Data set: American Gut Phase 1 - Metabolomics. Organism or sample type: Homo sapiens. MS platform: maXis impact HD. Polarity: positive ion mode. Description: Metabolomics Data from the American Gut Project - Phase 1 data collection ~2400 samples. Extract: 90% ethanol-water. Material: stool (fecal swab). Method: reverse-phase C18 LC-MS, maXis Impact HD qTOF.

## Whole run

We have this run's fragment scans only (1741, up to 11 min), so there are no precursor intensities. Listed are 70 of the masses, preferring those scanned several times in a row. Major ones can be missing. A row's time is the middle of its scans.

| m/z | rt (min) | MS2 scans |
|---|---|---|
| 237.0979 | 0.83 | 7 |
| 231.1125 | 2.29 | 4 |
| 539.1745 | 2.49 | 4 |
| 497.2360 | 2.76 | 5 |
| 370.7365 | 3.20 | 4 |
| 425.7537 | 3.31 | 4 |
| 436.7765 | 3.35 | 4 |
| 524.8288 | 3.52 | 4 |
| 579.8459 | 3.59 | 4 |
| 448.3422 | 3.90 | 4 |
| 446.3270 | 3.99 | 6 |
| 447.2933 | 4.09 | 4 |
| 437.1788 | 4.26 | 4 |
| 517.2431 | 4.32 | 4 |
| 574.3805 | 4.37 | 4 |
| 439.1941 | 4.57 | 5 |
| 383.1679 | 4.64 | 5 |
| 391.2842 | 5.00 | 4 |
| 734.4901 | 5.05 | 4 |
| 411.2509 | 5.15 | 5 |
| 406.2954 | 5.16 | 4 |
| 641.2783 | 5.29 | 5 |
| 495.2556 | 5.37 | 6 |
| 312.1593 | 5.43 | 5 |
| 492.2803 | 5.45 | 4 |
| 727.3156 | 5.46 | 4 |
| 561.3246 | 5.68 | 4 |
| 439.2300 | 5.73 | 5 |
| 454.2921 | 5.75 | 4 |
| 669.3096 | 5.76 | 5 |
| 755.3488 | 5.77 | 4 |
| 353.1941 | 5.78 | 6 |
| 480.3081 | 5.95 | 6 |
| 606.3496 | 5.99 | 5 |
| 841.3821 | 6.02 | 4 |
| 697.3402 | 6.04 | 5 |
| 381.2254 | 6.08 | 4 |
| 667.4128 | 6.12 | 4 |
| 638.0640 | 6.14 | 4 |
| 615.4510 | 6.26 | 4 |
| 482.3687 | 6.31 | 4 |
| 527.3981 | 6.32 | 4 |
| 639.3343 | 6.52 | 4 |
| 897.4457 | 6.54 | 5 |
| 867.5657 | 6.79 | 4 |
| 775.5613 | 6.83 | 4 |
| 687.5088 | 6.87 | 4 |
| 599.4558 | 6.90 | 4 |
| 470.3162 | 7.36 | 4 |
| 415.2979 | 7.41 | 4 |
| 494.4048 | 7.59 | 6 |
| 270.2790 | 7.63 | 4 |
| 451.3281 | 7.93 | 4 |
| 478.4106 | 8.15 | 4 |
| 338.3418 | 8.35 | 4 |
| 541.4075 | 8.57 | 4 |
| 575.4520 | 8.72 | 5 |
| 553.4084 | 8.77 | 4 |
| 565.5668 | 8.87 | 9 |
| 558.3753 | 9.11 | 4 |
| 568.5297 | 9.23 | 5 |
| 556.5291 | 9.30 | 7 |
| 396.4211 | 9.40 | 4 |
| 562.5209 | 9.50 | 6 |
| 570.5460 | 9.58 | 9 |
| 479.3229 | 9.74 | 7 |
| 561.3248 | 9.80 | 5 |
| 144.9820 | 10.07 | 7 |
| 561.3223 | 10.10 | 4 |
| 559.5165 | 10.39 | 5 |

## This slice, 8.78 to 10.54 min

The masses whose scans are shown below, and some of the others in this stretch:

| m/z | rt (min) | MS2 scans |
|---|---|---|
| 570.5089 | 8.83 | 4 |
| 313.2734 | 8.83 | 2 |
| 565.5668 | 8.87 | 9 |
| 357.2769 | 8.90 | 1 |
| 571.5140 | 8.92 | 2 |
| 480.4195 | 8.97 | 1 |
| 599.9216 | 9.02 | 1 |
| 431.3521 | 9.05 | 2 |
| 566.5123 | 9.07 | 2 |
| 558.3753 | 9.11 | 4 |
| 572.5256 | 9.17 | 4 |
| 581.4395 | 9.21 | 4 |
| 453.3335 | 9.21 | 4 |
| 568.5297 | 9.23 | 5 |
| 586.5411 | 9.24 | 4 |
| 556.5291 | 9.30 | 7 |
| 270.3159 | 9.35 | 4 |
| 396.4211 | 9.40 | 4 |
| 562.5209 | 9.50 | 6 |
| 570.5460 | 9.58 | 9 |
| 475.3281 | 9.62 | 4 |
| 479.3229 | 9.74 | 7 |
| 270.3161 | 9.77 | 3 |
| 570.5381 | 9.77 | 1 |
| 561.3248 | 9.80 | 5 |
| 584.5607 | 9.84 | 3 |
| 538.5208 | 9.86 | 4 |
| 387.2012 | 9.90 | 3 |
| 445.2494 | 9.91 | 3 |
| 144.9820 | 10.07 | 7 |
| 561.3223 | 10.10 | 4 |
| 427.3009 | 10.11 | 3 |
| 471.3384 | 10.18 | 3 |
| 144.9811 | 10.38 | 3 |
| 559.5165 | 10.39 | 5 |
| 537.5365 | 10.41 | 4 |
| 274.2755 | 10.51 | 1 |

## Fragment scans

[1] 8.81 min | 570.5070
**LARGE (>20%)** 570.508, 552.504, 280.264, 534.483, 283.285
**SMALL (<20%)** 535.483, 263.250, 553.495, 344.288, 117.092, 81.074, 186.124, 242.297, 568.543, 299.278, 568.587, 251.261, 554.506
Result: The ion is C34H68NO5+. This scan alone may not settle the call.

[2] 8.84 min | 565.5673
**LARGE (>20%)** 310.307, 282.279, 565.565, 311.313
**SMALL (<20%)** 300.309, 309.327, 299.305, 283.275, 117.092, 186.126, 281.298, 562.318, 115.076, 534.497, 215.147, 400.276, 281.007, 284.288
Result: The ion is C36H73N2O2+. This scan alone may not settle the call.

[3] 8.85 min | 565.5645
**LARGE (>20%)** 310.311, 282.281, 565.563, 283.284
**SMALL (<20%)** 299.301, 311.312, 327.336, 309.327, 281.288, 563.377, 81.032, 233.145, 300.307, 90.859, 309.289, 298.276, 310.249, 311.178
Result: The ion is C36H73N2O2+. This scan alone may not settle the call.

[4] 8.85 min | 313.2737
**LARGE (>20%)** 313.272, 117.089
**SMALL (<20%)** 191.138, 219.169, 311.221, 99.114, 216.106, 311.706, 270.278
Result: Ion formula probably C19H37O3+. This scan alone may not settle the call.

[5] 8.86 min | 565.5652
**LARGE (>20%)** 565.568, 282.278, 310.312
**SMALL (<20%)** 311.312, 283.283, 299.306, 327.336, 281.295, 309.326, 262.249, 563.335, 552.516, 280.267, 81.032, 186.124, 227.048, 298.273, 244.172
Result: Likely N-[2-(hexadecanoylamino)ethyl]octadecanamide, CCCCCCCCCCCCCCCCCC(=O)NCCNC(=O)CCCCCCCCCCCCCCC or a close isomer (C36H72N2O2, [M+H]+).
Fragment ions:
  565.568 C36H73N2O2+ precursor
  327.336 C20H43N2O+
  310.312 C20H40NO+
  309.326 C20H41N2+
  299.306 C18H39N2O+
  298.273 C18H36NO2+
  282.278 C18H36NO+
  281.295 C18H37N2+
  81.032 C5H5O+

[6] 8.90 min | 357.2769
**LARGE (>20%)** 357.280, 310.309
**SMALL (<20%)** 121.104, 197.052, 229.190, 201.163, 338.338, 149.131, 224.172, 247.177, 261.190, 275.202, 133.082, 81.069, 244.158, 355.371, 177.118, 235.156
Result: Ion formula probably C24H37O2+. This scan alone may not settle the call.

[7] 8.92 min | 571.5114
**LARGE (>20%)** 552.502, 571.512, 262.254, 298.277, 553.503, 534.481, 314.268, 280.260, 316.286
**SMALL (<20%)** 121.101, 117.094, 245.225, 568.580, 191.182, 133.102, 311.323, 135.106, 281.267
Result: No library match. No confident formula. Low-mass fragments fit 121.101 C9H13+.

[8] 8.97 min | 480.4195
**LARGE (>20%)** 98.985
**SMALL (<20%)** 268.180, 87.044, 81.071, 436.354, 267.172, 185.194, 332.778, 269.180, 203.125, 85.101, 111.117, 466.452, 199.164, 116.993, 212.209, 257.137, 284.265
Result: C26H59NO4P+; most likely C26H55O4P as [M+NH4]+. No structure assigned. Class: Organic phosphoric acids and derivatives. This scan alone may not settle the call.
Fragment ions:
  436.354 C23H51NO4P+ (loss of C3H8)
  267.172 C12H28O4P+
  111.117 C8H15+
  98.985 H4O4P+
  85.101 C6H13+
Ranked candidates for C26H55O4P [M+NH4]+:
  26% didodecyl ethyl phosphate, CCCCCCCCCCCCOP(=O)(OCC)OCCCCCCCCCCCC
  74% none of these

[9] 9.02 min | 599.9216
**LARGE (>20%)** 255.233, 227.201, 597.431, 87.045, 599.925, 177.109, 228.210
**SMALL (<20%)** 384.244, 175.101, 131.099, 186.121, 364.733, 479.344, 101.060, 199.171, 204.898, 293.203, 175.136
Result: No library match. No confident formula. Low-mass fragments fit 87.045 C4H7O2+.

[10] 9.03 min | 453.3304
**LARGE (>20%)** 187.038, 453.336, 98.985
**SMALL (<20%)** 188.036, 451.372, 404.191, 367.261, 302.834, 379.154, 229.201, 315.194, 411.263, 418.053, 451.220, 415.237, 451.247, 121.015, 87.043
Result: Ion formula probably C28H46NaO3+. Another ion of the same compound would help confirm this.

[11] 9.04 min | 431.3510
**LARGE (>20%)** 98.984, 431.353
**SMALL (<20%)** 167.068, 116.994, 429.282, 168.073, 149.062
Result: Ion formula probably C28H47O3+. This scan alone may not settle the call. Much of the strong signal is not assigned to this ion.

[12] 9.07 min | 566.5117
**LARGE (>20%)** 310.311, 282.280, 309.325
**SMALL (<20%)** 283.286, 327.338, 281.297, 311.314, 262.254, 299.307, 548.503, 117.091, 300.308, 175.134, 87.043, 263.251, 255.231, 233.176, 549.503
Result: Ion formula probably C35H68NO4+. This scan alone may not settle the call.
Fragment ions:
  548.503 C35H66NO3+ (loss of H2O)
  310.311 C20H40NO+
  282.280 C18H36NO+
  262.254 C18H32N+
  117.091 C6H13O2+

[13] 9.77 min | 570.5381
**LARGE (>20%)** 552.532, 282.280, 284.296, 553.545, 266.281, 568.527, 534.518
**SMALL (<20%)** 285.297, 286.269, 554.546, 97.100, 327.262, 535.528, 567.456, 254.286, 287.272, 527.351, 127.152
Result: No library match. No confident formula. Mass differences fit 2 H2O to 534.518. Low-mass fragments fit 97.100 C7H13+.

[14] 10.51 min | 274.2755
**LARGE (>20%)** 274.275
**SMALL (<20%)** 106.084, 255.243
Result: Ion formula probably C16H36NO2+. This scan alone may not settle the call.

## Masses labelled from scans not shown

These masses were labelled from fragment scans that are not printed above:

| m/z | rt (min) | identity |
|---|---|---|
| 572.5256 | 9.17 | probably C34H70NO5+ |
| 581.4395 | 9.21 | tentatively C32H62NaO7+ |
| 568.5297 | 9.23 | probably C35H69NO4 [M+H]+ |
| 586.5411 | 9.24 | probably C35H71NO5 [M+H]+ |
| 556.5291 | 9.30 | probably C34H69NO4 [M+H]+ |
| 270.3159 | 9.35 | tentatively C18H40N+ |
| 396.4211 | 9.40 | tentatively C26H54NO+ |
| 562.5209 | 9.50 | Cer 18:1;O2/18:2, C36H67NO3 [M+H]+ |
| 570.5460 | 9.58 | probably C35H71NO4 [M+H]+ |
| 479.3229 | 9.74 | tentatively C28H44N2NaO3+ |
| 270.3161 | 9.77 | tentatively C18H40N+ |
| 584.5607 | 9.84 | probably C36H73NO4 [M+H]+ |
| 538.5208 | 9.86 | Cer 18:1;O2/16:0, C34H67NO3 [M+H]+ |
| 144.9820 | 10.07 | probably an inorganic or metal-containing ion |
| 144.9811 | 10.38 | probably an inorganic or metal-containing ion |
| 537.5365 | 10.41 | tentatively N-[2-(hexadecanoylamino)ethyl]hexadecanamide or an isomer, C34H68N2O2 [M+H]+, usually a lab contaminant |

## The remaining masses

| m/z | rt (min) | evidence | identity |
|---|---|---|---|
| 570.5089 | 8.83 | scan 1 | probably C34H68NO5+ |
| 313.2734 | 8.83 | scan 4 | tentatively C19H37O3+ |
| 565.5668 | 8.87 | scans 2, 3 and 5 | likely N-[2-(hexadecanoylamino)ethyl]octadecanamide or an isomer, C36H72N2O2 [M+H]+, usually a lab contaminant |
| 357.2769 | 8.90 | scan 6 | tentatively C24H37O2+ |
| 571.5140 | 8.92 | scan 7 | unassigned |
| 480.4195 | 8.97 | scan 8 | probably C26H55O4P [M+NH4]+ |
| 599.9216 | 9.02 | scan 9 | unassigned |
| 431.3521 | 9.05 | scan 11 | tentatively C28H47O3+ (the spectrum may be mixed) |
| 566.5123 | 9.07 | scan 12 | tentatively C35H68NO4+ |
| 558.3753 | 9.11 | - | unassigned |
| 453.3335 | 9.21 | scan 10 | tentatively C28H46NaO3+ |
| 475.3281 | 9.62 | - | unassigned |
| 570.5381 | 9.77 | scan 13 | unassigned |
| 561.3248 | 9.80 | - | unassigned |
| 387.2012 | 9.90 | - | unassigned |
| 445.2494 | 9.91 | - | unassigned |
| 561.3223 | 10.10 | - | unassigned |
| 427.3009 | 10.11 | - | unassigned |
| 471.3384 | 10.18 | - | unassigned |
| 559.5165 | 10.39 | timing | probably [M+Na]+ of the molecule that gives 537.5365 (tentatively N-[2-(hexadecanoylamino)ethyl]hexadecanamide or an isomer), usually a lab contaminant |
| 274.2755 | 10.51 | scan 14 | tentatively C16H36NO2+ |

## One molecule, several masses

- At 10.41 min, 2 masses probably come from one molecule, tentatively N-[2-(hexadecanoylamino)ethyl]hexadecanamide or an isomer (C34H68N2O2), usually a lab contaminant: 537.5365 [M+H]+ and 559.5165 [M+Na]+.